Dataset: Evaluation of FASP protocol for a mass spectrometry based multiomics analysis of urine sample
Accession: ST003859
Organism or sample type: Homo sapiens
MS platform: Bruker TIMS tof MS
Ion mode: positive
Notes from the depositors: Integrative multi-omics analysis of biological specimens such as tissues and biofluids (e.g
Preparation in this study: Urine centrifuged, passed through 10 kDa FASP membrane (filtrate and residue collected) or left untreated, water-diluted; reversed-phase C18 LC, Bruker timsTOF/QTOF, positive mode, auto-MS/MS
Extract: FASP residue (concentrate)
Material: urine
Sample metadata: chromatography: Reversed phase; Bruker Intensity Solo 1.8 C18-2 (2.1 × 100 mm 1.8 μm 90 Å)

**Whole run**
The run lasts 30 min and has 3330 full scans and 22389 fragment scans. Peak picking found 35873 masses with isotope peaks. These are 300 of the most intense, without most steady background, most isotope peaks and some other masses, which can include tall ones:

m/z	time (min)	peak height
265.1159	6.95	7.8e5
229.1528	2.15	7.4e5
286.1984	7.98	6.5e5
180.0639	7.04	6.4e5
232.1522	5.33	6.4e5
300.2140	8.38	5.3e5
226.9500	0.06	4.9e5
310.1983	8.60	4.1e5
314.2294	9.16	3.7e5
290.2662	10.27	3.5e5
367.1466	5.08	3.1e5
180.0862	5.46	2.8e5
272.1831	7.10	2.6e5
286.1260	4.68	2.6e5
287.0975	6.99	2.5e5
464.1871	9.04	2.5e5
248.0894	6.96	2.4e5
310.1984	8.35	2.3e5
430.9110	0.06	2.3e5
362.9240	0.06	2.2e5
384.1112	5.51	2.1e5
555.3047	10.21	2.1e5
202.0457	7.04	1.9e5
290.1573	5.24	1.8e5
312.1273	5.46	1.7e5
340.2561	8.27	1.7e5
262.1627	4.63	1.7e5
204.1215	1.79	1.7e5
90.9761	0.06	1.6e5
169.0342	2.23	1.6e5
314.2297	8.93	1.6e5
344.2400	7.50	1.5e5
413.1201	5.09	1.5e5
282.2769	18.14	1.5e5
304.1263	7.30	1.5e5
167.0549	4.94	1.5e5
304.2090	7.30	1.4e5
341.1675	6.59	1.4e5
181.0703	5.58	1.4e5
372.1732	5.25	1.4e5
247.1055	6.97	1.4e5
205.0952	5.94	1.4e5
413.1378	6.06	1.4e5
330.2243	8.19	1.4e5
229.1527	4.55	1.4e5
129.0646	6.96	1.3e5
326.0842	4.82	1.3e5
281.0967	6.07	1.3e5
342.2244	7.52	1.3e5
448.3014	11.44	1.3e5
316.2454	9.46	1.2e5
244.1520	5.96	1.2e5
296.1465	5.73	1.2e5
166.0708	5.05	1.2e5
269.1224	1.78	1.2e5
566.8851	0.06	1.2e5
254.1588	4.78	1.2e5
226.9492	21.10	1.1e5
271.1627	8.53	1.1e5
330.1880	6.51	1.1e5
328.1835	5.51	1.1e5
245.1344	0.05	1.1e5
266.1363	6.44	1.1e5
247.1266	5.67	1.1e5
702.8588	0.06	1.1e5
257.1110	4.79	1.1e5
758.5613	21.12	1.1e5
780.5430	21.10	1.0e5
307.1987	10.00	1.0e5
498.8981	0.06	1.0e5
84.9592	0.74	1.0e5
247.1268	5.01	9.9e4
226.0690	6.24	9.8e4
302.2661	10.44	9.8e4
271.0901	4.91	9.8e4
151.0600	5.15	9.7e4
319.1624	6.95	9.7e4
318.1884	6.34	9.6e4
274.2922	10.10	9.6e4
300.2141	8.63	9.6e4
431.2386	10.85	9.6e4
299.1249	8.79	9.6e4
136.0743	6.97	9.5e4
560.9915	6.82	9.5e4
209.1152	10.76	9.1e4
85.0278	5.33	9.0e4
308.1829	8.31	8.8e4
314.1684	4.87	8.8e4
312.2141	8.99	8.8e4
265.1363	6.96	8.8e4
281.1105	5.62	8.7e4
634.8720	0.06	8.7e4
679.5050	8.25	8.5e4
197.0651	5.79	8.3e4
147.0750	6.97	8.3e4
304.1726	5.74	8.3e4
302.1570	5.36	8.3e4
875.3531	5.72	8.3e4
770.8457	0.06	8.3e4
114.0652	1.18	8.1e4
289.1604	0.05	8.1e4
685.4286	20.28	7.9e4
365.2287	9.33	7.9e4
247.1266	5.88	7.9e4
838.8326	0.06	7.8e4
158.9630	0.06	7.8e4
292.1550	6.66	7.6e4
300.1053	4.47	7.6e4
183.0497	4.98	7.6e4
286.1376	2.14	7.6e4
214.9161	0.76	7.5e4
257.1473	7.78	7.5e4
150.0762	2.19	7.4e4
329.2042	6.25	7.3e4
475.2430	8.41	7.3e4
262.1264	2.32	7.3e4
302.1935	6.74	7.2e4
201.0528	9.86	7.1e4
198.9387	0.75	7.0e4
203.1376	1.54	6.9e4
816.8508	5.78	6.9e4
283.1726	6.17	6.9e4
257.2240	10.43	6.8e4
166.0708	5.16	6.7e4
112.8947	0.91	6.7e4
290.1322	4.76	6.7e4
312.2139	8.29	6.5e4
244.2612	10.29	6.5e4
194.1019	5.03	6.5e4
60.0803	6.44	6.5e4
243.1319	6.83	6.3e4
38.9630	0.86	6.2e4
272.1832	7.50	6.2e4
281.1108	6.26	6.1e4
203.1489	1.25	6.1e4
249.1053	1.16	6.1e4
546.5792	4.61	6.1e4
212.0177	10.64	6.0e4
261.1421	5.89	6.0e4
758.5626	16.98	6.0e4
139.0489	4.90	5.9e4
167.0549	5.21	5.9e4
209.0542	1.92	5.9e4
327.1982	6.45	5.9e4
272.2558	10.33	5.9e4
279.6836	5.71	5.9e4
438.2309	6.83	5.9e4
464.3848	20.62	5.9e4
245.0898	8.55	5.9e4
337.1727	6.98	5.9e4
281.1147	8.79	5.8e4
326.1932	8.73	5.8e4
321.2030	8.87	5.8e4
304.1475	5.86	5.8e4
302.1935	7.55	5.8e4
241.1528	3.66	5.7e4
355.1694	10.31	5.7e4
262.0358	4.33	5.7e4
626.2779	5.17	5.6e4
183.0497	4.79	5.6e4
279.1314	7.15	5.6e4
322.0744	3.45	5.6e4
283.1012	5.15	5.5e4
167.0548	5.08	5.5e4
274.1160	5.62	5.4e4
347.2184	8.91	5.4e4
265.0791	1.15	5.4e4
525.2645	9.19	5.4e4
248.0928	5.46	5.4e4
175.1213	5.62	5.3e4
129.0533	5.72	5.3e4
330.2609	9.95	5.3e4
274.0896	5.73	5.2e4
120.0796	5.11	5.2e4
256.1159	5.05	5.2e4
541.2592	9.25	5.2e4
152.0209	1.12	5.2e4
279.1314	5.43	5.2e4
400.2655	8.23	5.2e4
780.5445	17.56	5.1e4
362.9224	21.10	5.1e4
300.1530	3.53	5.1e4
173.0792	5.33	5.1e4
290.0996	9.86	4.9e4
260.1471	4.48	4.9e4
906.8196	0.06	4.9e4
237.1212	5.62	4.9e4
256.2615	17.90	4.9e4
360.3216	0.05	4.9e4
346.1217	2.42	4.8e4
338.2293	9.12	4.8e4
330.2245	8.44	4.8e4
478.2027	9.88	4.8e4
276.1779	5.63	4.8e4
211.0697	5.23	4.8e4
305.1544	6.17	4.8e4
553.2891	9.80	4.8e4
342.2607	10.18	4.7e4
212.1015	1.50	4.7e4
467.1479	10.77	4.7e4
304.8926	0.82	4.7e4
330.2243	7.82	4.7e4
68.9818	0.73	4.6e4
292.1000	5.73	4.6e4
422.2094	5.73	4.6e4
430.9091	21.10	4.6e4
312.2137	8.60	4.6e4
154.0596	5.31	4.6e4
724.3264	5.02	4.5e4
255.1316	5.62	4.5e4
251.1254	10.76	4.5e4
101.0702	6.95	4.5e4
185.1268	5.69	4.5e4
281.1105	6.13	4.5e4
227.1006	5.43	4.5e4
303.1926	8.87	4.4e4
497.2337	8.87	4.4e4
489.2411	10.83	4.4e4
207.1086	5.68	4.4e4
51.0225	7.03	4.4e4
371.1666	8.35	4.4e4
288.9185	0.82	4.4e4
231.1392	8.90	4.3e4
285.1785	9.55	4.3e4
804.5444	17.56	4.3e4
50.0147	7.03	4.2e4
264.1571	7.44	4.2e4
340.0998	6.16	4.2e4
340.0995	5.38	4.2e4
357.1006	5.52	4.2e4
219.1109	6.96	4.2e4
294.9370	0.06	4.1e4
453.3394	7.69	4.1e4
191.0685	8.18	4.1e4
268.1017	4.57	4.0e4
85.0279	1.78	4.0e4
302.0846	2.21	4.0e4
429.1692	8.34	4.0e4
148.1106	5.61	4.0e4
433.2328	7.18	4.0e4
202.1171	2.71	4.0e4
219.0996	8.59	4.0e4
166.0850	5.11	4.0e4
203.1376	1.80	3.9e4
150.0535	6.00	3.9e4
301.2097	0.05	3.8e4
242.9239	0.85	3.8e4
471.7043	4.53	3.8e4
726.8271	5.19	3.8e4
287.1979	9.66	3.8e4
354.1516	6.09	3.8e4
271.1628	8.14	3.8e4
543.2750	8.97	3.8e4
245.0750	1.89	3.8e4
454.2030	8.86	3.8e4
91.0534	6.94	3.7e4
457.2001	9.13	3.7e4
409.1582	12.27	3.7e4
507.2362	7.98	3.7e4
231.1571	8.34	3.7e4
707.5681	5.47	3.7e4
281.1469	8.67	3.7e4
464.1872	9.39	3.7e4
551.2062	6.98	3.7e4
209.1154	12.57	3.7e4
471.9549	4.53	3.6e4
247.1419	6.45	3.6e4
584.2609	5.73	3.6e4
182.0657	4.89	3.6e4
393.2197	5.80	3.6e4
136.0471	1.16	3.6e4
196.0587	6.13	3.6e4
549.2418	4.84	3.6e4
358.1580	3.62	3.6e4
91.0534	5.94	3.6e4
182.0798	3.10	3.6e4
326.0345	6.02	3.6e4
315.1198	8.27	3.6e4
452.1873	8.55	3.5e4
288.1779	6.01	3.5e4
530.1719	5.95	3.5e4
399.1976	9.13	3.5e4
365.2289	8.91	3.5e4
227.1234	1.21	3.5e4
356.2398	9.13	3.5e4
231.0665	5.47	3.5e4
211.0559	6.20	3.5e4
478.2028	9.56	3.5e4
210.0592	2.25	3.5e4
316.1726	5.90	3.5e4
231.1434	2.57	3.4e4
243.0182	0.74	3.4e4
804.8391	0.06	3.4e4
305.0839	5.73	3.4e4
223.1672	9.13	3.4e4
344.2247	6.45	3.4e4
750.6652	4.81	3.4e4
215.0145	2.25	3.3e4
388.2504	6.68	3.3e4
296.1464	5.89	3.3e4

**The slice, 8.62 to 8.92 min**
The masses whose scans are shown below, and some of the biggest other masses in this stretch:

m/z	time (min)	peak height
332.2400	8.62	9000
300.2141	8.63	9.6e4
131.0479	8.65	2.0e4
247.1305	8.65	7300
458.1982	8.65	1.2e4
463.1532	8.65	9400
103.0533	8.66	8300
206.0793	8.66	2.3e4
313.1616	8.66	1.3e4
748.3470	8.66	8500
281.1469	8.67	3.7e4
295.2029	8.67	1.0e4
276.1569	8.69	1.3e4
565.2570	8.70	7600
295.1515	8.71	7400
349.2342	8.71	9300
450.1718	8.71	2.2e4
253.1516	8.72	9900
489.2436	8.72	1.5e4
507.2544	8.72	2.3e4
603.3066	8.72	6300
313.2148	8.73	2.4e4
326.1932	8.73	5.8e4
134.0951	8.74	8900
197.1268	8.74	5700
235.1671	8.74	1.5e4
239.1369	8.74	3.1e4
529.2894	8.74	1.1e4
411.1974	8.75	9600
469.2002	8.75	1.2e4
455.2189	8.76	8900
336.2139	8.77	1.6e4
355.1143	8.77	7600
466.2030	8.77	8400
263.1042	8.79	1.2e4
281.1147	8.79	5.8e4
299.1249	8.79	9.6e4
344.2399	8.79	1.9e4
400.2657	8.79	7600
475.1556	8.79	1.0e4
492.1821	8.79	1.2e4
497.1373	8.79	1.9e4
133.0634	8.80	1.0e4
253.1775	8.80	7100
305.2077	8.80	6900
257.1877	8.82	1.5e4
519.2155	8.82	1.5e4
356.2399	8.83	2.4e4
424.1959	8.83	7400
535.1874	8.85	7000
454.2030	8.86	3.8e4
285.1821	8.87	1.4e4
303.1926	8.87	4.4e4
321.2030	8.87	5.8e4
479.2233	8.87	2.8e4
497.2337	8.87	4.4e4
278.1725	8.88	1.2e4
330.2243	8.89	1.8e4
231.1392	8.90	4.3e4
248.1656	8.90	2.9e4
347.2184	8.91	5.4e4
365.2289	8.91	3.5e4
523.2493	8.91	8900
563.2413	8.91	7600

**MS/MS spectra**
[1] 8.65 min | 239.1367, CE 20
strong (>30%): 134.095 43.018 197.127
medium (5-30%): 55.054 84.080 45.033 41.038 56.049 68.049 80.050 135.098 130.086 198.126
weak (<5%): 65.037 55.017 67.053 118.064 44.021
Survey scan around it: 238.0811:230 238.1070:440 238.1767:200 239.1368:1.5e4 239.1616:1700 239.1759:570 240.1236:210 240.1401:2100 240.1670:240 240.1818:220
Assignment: Ion C12H19N2O3+, likely [M+H]+ of C12H18N2O3; structure open. (p = 0.92). Class: Carboxylic acids and derivatives.
Possible structures for C12H18N2O3 [M+H]+ (probability):
  12% CC(=O)NC(CCCCn1cccc1)C(=O)O (in silico)
  7% CC(=O)c1cccn1CCCCC(N)C(=O)O (in silico)
  81% none of these
Fragment ions:
  41.038 C3H5+
  43.018 C2H3O+
  45.033 C2H5O+
  55.017 C3H3O+
  55.054 C4H7+
  56.049 C3H6N+
  68.049 C4H6N+
  80.050 C5H6N+
  84.080 C5H10N+
  130.086 C6H12NO2+
  134.095 C9H12N+
  197.127 C10H17N2O2+ (loss of C2H2O)

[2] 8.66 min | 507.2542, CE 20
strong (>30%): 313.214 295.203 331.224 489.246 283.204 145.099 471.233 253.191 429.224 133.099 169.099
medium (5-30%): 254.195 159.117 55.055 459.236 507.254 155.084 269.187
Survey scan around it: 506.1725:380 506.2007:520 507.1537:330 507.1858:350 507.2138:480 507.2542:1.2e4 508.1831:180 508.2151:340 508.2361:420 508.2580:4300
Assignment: Best ion formula, uncertain: C27H39O9+. Another ion of the same compound would help confirm this. (p = 0.58).
Fragment ions:
  55.055 C4H7+
  133.099 C10H13+
  155.084 C12H11+
  159.117 C12H15+
  169.099 C13H13+
  283.204 C20H27O+
  295.203 C21H27O+
  313.214 C21H29O2+
  331.224 C21H31O3+
  429.224 C25H33O6+ (loss of C2H6O3)
  459.236 C26H35O7+ (loss of CH4O2)
  471.233 C27H35O7+ (loss of 2 H2O)
  489.246 C27H37O8+ (loss of H2O)
  507.254 C27H39O9+ precursor

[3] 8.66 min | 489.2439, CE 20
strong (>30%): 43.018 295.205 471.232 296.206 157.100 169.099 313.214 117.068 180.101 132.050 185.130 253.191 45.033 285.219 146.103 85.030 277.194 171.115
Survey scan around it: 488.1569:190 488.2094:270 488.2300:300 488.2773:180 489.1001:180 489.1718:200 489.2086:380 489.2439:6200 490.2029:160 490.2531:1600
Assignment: Best ion formula, uncertain: C27H37O8+.

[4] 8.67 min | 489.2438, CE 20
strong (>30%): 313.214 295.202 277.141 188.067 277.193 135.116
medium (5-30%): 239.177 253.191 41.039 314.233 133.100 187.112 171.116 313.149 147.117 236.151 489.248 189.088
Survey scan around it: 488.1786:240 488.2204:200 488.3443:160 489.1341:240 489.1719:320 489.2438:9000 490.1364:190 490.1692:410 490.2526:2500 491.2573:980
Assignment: Best ion formula, uncertain: C27H37O8+. Possibly formed in the source.

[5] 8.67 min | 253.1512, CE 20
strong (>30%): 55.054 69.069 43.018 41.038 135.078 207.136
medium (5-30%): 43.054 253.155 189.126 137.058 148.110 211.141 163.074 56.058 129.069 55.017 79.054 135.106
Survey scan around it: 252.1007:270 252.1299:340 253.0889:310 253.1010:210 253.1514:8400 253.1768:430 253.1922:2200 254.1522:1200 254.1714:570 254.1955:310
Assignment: Precursor loses C2H2O to 211.141. Low-mass fragments fit 69.069 C5H9+, 55.054 C4H7+, 43.054 C3H7+, 43.018 C2H3O+, 41.038 C3H5+.

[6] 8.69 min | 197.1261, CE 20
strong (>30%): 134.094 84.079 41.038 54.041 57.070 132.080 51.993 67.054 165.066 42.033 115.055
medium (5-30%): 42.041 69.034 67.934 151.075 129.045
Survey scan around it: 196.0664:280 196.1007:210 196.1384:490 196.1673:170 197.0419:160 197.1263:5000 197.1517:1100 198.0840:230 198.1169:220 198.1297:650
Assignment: Comes out with scan 1, whose fragments include this mass, so it may be a piece formed before the scan. From this scan alone: The ion is C10H17N2O2+. Possibly formed in the source. (p = 0.93).
Fragment ions:
  41.038 C3H5+
  42.033 C2H4N+
  57.070 C4H9+
  67.054 C5H7+
  69.034 C4H5O+
  84.079 C5H10N+
  132.080 C9H10N+
  151.075 C9H11O2+ (loss of CH6N2)

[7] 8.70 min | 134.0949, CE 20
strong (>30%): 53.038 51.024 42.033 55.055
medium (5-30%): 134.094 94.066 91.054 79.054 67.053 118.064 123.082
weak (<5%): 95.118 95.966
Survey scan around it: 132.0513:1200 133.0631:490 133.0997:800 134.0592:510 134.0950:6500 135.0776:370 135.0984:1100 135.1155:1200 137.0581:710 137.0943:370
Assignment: Comes out with scan 1, whose fragments include this mass, so it may be a piece formed before the scan. From this scan alone: The ion is C9H12N+. Possibly formed in the source. (p = 0.97).
Fragment ions:
  42.033 C2H4N+ (loss of C7H8)
  53.038 C4H5+ (loss of C5H7N)
  55.055 C4H7+ (loss of C5H5N)
  67.053 C5H7+ (loss of C4H5N)
  79.054 C6H7+ (loss of C3H5N)
  91.054 C7H7+ (loss of C2H5N)
  118.064 C8H8N+ (loss of CH4)
  134.094 C9H12N+ precursor

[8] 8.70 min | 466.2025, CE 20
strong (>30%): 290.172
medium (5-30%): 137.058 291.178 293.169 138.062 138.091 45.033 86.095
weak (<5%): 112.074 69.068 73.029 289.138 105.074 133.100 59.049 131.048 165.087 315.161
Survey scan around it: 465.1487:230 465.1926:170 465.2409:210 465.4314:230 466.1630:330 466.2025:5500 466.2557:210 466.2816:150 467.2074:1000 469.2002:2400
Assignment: Best ion formula, uncertain: C23H32NO9+. (p = 0.86).
Fragment ions:
  45.033 C2H5O+
  86.095 C5H12N+
  112.074 C6H10NO+
  137.058 C8H9O2+
  138.091 C8H12NO+
  290.172 C17H24NO3+

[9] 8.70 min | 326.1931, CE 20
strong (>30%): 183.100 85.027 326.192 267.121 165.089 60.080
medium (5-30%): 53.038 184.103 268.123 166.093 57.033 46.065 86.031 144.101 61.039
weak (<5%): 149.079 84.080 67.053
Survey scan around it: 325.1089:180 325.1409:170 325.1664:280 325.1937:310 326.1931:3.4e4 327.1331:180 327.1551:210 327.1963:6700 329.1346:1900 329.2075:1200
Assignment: CAR 10:3;O, C17H27NO5, [M+H]+; acylcarnitine by its class-specific fragments.
Fragment ions:
  46.065 C2H8N+
  53.038 C4H5+
  57.033 C3H5O+
  60.080 C3H10N+
  85.027 C4H5O2+
  144.101 C7H14NO2+
  149.079 C6H13O4+
  165.089 C10H13O2+
  183.100 C10H15O3+
  267.121 C14H19O5+ (loss of C3H9N)
  326.192 C17H28NO5+ precursor

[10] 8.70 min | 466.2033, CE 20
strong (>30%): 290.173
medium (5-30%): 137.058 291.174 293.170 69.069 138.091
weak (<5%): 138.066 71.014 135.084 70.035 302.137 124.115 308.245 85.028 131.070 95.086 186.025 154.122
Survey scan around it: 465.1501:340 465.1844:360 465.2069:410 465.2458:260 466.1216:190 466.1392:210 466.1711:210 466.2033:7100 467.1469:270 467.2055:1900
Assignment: Best ion formula, uncertain: C23H32NO9+. (p = 0.84).
Fragment ions:
  69.069 C5H9+
  137.058 C8H9O2+
  138.091 C8H12NO+
  290.173 C17H24NO3+

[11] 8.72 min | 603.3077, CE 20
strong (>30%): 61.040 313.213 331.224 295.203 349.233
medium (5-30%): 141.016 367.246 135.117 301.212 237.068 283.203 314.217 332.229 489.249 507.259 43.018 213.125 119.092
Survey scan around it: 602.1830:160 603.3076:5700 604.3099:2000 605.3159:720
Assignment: Low-mass fragments fit 43.018 C2H3O+.

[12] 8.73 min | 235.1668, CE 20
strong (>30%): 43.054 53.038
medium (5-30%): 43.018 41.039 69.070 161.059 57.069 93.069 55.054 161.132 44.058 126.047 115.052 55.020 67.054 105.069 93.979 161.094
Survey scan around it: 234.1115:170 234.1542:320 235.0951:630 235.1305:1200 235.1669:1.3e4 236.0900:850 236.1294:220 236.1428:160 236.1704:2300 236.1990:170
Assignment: The ion is C15H23O2+. (p = 0.97).
Fragment ions:
  41.039 C3H5+
  43.018 C2H3O+
  43.054 C3H7+
  53.038 C4H5+
  55.054 C4H7+
  57.069 C4H9+
  67.054 C5H7+
  69.070 C5H9+
  93.069 C7H9+
  105.069 C8H9+
  161.094 C11H13O+ (loss of C4H10O)
  161.132 C12H17+ (loss of C3H6O2)

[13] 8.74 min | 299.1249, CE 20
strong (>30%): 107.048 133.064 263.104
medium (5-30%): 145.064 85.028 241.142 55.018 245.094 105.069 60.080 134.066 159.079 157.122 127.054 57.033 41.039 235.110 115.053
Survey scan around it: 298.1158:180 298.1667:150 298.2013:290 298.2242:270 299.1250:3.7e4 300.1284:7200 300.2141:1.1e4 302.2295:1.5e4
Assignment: Enterolactone, O=C1OCC(Cc2cccc(O)c2)C1Cc1cccc(O)c1 or a close isomer (C18H18O4, [M+H]+). (p = 0.92).
Possible structures for C18H18O4 [M+H]+ (probability):
  25% Enterolactone, O=C1OCC(Cc2cccc(O)c2)C1Cc1cccc(O)c1
  4% 4,5-bis[(3-hydroxyphenyl)methyl]oxolan-3-one, O=C1COC(Cc2cccc(O)c2)C1Cc1cccc(O)c1
  71% none of these
Fragment ions:
  41.039 C3H5+
  55.018 C3H3O+
  57.033 C3H5O+
  85.028 C4H5O2+
  105.069 C8H9+
  107.048 C7H7O+
  115.053 C9H7+
  133.064 C9H9O+
  145.064 C10H9O+
  159.079 C11H11O+
  235.110 C17H15O+ (loss of CH2O2 + H2O)
  245.094 C18H13O+ (loss of 3 H2O)
  263.104 C18H15O2+ (loss of 2 H2O)

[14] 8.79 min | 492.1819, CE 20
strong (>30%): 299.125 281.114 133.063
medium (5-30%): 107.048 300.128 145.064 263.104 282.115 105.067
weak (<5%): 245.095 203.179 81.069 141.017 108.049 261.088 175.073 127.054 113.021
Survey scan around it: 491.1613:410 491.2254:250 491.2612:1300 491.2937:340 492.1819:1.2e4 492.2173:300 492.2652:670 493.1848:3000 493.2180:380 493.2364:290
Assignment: [M+NH4]+ of C24H26O10; a weak lead is Enterolactone 3''-glucuronide, O=C1OCC(Cc2cccc(OC3OC(C(=O)O)C(O)C(O)C3O)c2)C1Cc1cccc(O)c1 or something close to it. (p = 0.51). Class: Lignan glycosides.
Possible structures for C24H26O10 [M+NH4]+ (probability):
  26% Enterolactone 3''-glucuronide, O=C1OCC(Cc2cccc(OC3OC(C(=O)O)C(O)C(O)C3O)c2)C1Cc1cccc(O)c1
  24% Enterolactone 3'-glucuronide, O=C1OCC(Cc2cccc(O)c2)C1Cc1cccc(OC2OC(C(=O)O)C(O)C(O)C2O)c1
  50% none of these
Fragment ions:
  107.048 C7H7O+
  133.063 C9H9O+
  145.064 C10H9O+
  245.095 C18H13O+
  263.104 C18H15O2+
  281.114 C18H17O3+
  299.125 C18H19O4+

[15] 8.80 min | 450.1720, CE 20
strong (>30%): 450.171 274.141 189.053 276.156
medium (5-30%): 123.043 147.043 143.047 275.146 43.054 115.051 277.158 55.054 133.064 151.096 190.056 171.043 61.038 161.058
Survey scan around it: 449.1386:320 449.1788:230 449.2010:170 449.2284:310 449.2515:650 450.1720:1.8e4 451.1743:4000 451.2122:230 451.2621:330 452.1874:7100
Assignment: Ion C22H28NO9+, likely [M+H]+ of C22H27NO9; structure open. (p = 0.82).
Fragment ions:
  43.054 C3H7+
  55.054 C4H7+
  123.043 C7H7O2+
  133.064 C9H9O+
  143.047 C10H7O+
  147.043 C9H7O2+
  161.058 C10H9O2+
  171.043 C11H7O2+
  189.053 C11H9O3+
  274.141 C16H20NO3+
  450.171 C22H28NO9+ precursor

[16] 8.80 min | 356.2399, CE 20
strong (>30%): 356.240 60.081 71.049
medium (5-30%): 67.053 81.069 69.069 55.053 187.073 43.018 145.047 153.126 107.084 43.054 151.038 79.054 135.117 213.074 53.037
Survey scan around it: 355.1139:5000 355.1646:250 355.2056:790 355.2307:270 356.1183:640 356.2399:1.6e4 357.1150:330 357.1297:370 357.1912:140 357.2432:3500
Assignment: Best ion formula, uncertain: C19H34NO5+. (p = 0.81).
Fragment ions:
  43.018 C2H3O+
  43.054 C3H7+
  55.053 C4H7+
  60.081 C3H10N+
  67.053 C5H7+
  69.069 C5H9+
  71.049 C4H7O+
  79.054 C6H7+
  81.069 C6H9+
  107.084 C8H11+
  151.038 C8H7O3+
  153.126 C10H17O+
  187.073 C12H11O2+
  213.074 C10H13O5+
  356.240 C19H34NO5+ precursor

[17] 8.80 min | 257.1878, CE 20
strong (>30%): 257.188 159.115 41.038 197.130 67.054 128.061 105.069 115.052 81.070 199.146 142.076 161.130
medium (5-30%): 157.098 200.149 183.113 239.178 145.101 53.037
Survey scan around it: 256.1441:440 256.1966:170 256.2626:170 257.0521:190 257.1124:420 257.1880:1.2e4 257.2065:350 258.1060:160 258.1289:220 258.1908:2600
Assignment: Best ion formula, uncertain: C18H25O+. (p = 0.85).
Possible structures for C18H24O [M+H]+ (probability):
  20% CC12C=CC=C1C1=CCC3CC(O)CCC3C1CC2
  17% CC12C=CC=C1C1=CCC3CCC(O)CC3C1CC2
  7% CC12C=CC=C1C1=CCC3C(O)CCCC3C1CC2
  56% none of these
Fragment ions:
  41.038 C3H5+
  67.054 C5H7+
  81.070 C6H9+
  105.069 C8H9+
  128.061 C10H8+•
  142.076 C11H10+•
  145.101 C11H13+
  159.115 C12H15+ (loss of C6H10O)
  199.146 C15H19+ (loss of C3H6O)
  239.178 C18H23+ (loss of H2O)
  257.188 C18H25O+ precursor

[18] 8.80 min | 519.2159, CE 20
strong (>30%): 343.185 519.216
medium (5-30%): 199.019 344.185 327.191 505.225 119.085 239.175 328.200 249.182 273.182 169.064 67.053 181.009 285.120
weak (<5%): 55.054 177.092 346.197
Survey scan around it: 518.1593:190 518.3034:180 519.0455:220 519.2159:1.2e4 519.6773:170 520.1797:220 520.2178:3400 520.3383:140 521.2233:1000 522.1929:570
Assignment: Best ion formula, uncertain: C25H36NaO10+. (p = 0.57).
Fragment ions:
  55.054 C4H7+
  67.053 C5H7+
  119.085 C9H11+
  169.064 C12H9O+
  181.009 C6H6NaO5+
  199.019 C6H8NaO6+
  249.182 C16H25O2+
  273.182 C18H25O2+
  327.191 C19H28NaO3+
  343.185 C19H28NaO4+
  519.216 C25H36NaO10+ precursor

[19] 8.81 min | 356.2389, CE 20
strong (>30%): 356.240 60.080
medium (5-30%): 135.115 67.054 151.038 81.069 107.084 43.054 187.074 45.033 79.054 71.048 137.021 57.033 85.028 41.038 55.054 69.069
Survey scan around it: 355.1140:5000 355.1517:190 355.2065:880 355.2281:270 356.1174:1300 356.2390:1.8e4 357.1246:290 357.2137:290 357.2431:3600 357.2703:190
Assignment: Best ion formula, uncertain: C19H34NO5+. A better scan would help confirm this. (p = 0.79).
Fragment ions:
  41.038 C3H5+
  43.054 C3H7+
  45.033 C2H5O+
  55.054 C4H7+
  57.033 C3H5O+
  60.080 C3H10N+
  67.054 C5H7+
  69.069 C5H9+
  71.048 C4H7O+
  79.054 C6H7+
  81.069 C6H9+
  85.028 C4H5O2+
  107.084 C8H11+
  135.115 C10H15+
  151.038 C8H7O3+
  187.074 C12H11O2+
  356.240 C19H34NO5+ precursor

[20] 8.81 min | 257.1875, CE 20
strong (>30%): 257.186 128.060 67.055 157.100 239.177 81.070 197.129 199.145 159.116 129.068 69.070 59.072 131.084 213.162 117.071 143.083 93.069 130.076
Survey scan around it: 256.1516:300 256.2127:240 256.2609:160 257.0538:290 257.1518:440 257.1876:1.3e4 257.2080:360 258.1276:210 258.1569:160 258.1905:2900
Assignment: Precursor loses H2O to 239.177. Low-mass fragments fit 157.100 C12H13+, 131.084 C10H11+, 93.069 C7H9+, 81.070 C6H9+.

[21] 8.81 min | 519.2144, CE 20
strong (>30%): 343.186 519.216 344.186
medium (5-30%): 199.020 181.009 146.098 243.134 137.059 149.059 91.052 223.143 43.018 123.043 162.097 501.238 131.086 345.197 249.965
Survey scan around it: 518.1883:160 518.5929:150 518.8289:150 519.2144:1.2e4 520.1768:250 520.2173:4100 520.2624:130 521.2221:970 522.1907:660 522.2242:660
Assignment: Best ion formula, uncertain: C25H36NaO10+. (p = 0.57).
Fragment ions:
  43.018 C2H3O+
  123.043 C7H7O2+
  137.059 C8H9O2+
  149.059 C9H9O2+
  181.009 C6H6NaO5+
  199.020 C6H8NaO6+
  243.134 C14H20NaO2+
  343.186 C19H28NaO4+
  519.216 C25H36NaO10+ precursor

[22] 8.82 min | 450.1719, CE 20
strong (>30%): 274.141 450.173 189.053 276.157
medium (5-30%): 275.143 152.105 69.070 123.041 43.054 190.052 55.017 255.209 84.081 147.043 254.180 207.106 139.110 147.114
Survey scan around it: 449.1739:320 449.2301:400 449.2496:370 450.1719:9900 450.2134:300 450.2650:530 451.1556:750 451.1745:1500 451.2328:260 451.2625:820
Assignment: Best ion formula, uncertain: C22H28NO9+. (p = 0.57).
Possible structures for C22H27NO9 [M+H]+ (probability):
  6% O=C(O)C1OC(Oc2cc(C=CC=CC(=O)N3CCCCC3)ccc2O)C(O)C(O)C1O
  4% CN1CCC23C=CC(O)CC2Oc2c(OC4OC(C(=O)O)C(O)C(O)C4O)ccc(c23)C1
  4% O=C(O)C1OC(Oc2ccc3c4c2OC2C(O)CCC5C(C3)NCCC452)C(O)C(O)C1O
  86% none of these
Fragment ions:
  43.054 C3H7+
  55.017 C3H3O+
  69.070 C5H9+
  139.110 C9H15O+
  147.043 C9H7O2+
  189.053 C11H9O3+
  255.209 C19H27+
  274.141 C16H20NO3+
  276.157 C16H22NO3+
  450.173 C22H28NO9+ precursor

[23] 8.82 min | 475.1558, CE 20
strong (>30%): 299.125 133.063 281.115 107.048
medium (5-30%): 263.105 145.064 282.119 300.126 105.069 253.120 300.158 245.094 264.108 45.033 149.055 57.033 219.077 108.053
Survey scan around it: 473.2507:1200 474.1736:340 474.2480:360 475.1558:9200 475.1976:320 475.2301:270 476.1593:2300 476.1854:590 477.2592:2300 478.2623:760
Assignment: Elutes with scan 14, and the two masses fit one molecule, C24H26O10, as [M+NH4]+ there and [M+H]+ here. The ion is then C24H27O10+.
Possible structures for C24H26O10 [M+H]+ (probability):
  36% Enterolactone 3''-glucuronide, O=C1OCC(Cc2cccc(OC3OC(C(=O)O)C(O)C(O)C3O)c2)C1Cc1cccc(O)c1
  32% Enterolactone 3'-glucuronide, O=C1OCC(Cc2cccc(O)c2)C1Cc1cccc(OC2OC(C(=O)O)C(O)C(O)C2O)c1
  32% none of these
Fragment ions:
  45.033 C2H5O+
  57.033 C3H5O+
  105.069 C8H9+
  107.048 C7H7O+
  133.063 C9H9O+
  145.064 C10H9O+
  245.094 C18H13O+
  253.120 C17H17O2+
  263.105 C18H15O2+
  281.115 C18H17O3+
  299.125 C18H19O4+

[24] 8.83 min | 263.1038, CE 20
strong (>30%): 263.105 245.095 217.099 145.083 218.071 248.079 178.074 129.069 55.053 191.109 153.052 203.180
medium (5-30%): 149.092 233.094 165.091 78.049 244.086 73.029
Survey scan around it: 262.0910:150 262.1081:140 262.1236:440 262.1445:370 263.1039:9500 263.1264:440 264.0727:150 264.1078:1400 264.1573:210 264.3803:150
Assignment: Elutes with scan 13, which has this ion among its fragments, so it may be a piece broken off in the ion source. Without that clue: The ion is C18H15O2+. Another ion of the same compound would help confirm this. Some main peaks are unassigned, so the spectrum may be mixed.

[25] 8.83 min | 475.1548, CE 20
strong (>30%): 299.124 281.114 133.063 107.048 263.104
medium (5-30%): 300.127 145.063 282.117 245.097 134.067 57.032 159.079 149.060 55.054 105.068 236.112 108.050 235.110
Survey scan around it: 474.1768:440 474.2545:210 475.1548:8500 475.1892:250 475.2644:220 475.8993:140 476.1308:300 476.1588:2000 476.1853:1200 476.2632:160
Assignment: Comes out with scan 14, and the two masses fit one molecule, C24H26O10, as [M+NH4]+ there and [M+H]+ here. From this scan alone: Precursor loses C6H8O6 to 299.124. Low-mass fragments fit 55.054 C4H7+.

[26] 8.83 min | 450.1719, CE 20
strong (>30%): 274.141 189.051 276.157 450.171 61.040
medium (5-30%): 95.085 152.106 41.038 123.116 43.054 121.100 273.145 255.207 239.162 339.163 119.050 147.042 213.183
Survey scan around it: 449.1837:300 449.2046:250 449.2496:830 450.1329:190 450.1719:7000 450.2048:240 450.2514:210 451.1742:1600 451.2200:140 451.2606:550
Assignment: Best ion formula, uncertain: C22H28NO9+. (p = 0.54).
Possible structures for C22H27NO9 [M+H]+ (probability):
  4% O=C(O)C1OC(Oc2ccc3c4c2OC2C(O)CCC5C(C3)NCCC452)C(O)C(O)C1O
  4% O=C(O)C1OC(Oc2cc(C=CC=CC(=O)N3CCCCC3)ccc2O)C(O)C(O)C1O
  4% CN1CCC23C=CC(O)CC2Oc2c(OC4OC(C(=O)O)C(O)C(O)C4O)ccc(c23)C1
  88% none of these
Fragment ions:
  41.038 C3H5+
  43.054 C3H7+
  95.085 C7H11+
  121.100 C9H13+
  123.116 C9H15+
  147.042 C9H7O2+
  152.106 C9H14NO+
  239.162 C14H23O3+
  274.141 C16H20NO3+
  276.157 C16H22NO3+
  450.171 C22H28NO9+ precursor

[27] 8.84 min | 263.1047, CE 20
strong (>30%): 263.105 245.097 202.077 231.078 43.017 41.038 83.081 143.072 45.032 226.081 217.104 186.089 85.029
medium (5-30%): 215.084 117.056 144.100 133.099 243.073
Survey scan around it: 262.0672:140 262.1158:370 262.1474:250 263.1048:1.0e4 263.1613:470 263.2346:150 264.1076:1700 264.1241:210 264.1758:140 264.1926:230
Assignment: Elutes with scan 13, whose fragments include this mass, so it may be a piece broken off in the ion source. From this scan alone: The ion is C18H15O2+. Another ion of the same compound would help confirm this.

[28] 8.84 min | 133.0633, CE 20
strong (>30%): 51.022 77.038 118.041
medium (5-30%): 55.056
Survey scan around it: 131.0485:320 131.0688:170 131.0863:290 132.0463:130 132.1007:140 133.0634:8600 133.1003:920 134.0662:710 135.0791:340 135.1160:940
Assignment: Appears at about the same time as scan 13, which has this ion among its fragments, so it may be a piece broken off in the ion source. Without that clue: Ion C9H9O+, likely [M+H]+ of C9H8O; structure open. (p = 0.72).
Possible structures for C9H8O [M+H]+ (probability):
  18% 3-methyl-9-oxabicyclo[4.2.1]nona-1,3,5,7-tetraene, CC1=CC=c2ccc(o2)=C1
  10% Acrylophenone, C=CC(=O)c1ccccc1
  7% 1-Eth-1-ynyl-4-methoxybenzene, C#Cc1ccc(OC)cc1
  3% 2-(3-methylphenyl)ethynol, Cc1cccc(C#CO)c1
  62% none of these
Fragment ions:
  51.022 C4H3+ (loss of C5H6O)
  77.038 C6H5+ (loss of C3H4O)
  118.041 C8H6O+•

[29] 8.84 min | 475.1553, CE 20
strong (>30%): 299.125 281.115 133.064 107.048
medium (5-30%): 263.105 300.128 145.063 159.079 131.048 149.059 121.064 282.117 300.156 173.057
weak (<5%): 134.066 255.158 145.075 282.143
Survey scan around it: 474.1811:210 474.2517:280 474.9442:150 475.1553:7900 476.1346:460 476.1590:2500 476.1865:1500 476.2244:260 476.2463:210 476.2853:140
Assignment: Elutes with scan 14, and the two masses fit one molecule, C24H26O10, as [M+NH4]+ there and [M+H]+ here. The ion is then C24H27O10+.
Possible structures for C24H26O10 [M+H]+ (probability):
  36% Enterolactone 3''-glucuronide, O=C1OCC(Cc2cccc(OC3OC(C(=O)O)C(O)C(O)C3O)c2)C1Cc1cccc(O)c1
  32% Enterolactone 3'-glucuronide, O=C1OCC(Cc2cccc(O)c2)C1Cc1cccc(OC2OC(C(=O)O)C(O)C(O)C2O)c1
  32% none of these
Fragment ions:
  107.048 C7H7O+
  121.064 C8H9O+
  131.048 C9H7O+
  133.064 C9H9O+
  145.063 C10H9O+
  149.059 C9H9O2+
  159.079 C11H11O+
  263.105 C18H15O2+
  281.115 C18H17O3+
  299.125 C18H19O4+

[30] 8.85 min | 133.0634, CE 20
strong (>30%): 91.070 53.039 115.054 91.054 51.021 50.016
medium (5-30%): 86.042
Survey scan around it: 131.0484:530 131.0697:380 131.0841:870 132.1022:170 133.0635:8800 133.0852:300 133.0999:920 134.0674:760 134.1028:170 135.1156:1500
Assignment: Appears at about the same time as scan 13, whose fragments include this mass, so it may be a piece formed before the scan. Going by this scan only: The ion is C9H9O+. (p = 0.99).
Possible structures for C9H8O [M+H]+ (probability):
  24% 2-methylbenzofuran, Cc1cc2ccccc2o1
  10% 3-cyclopenta-2,4-dien-1-ylfuran, C1=CC(c2ccoc2)C=C1
  7% 4-ethynylcyclohexa-1,5-diene-1-carbaldehyde, C#CC1C=CC(C=O)=CC1
  59% none of these
Fragment ions:
  50.016 C4H2+•
  53.039 C4H5+ (loss of C5H4O)
  91.054 C7H7+ (loss of C2H2O)
  115.054 C9H7+ (loss of H2O)

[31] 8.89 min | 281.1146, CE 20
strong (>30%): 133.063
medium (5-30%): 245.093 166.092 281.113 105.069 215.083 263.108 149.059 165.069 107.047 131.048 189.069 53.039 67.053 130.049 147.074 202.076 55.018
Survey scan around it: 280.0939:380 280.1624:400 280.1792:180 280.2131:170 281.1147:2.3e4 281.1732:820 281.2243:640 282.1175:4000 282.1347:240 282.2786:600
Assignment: Appears at about the same time as scan 13, and together they fit one molecule, C18H18O4, as [M+H]+ there and [M+H-H2O]+ here. The ion is then C18H17O3+.
Fragment ions:
  53.039 C4H5+
  55.018 C3H3O+
  67.053 C5H7+
  105.069 C8H9+
  131.048 C9H7O+
  133.063 C9H9O+
  149.059 C9H9O2+
  165.069 C13H9+
  189.069 C15H9+ (loss of C3H8O3)
  245.093 C18H13O+ (loss of 2 H2O)
  281.113 C18H17O3+ precursor

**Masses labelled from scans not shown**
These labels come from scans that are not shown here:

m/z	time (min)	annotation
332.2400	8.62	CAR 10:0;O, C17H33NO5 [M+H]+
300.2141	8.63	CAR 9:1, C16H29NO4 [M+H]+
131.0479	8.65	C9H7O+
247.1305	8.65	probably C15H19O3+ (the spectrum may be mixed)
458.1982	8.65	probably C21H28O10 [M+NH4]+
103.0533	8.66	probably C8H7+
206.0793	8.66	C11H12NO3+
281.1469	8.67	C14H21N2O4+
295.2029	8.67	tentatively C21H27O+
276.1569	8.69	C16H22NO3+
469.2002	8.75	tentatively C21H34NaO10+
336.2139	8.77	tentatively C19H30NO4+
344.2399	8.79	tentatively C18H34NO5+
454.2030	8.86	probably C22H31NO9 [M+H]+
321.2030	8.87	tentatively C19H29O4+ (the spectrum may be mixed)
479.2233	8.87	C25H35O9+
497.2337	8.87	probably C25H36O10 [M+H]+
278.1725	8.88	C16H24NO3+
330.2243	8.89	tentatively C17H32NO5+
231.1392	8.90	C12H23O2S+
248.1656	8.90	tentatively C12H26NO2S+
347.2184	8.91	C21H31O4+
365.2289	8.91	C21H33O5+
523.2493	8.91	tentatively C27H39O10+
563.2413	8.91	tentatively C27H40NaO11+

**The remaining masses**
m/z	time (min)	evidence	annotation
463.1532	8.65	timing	probably [M+Na]+ of the molecule that gives 458.1982 (C21H28O10)
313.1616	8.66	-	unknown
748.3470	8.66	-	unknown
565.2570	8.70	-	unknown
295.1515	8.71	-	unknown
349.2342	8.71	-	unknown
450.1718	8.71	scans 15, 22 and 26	probably C22H27NO9 [M+H]+
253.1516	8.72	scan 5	unknown
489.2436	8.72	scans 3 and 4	tentatively C27H37O8+
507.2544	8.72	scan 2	tentatively C27H39O9+
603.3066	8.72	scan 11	unknown
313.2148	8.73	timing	probably an in-source fragment of the molecule that gives 507.2544 (tentatively C27H39O9+)
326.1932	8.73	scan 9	CAR 10:3;O, C17H27NO5 [M+H]+
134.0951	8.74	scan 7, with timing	C9H12N+, probably an in-source fragment of the molecule that gives 239.1369 (C12H18N2O3)
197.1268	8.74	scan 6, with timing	C10H17N2O2+, probably an in-source fragment of the molecule that gives 239.1369 (C12H18N2O3)
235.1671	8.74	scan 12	C15H23O2+
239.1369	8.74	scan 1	probably C12H18N2O3 [M+H]+
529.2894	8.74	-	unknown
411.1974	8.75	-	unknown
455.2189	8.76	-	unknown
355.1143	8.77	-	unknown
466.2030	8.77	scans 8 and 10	tentatively C23H32NO9+
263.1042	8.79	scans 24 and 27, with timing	C18H15O2+, probably an in-source fragment of the molecule that gives 299.1249 (Enterolactone or an isomer)
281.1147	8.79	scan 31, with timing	probably [M+H-H2O]+ of the molecule that gives 299.1249 (Enterolactone or an isomer)
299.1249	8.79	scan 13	Enterolactone or an isomer, C18H18O4 [M+H]+
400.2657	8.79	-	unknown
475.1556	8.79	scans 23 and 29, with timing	probably [M+H]+ of the molecule that gives 492.1821 (tentatively Enterolactone 3''-glucuronide or an isomer)
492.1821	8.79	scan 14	tentatively Enterolactone 3''-glucuronide or an isomer, C24H26O10 [M+NH4]+
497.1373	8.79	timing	probably [M+Na]+ of the molecule that gives 492.1821 (tentatively Enterolactone 3''-glucuronide or an isomer)
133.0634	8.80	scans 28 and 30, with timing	C9H9O+, probably an in-source fragment of the molecule that gives 299.1249 (Enterolactone or an isomer)
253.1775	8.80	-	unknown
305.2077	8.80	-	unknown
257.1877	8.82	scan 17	tentatively C18H25O+
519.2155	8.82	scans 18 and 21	tentatively C25H36NaO10+
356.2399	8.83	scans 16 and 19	tentatively C19H34NO5+
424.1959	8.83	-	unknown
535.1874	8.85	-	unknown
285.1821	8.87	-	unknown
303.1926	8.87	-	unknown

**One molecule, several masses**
- At 8.65 min, 2 masses probably come from one molecule, C21H28O10: 458.1982 [M+NH4]+ and 463.1532 [M+Na]+.
- At 8.74 min, 3 masses probably come from one molecule, C12H18N2O3: 239.1369 [M+H]+, 134.0951 fragment and 197.1268 fragment.
- At 8.79 min, 4 masses probably come from one molecule, Enterolactone or an isomer (C18H18O4): 299.1249 [M+H]+, 281.1147 [M+H-H2O]+, 133.0634 fragment and 263.1042 fragment.
- At 8.79 min, 3 masses probably come from one molecule, tentatively Enterolactone 3''-glucuronide or an isomer (C24H26O10): 492.1821 [M+NH4]+, 475.1556 [M+H]+ and 497.1373 [M+Na]+.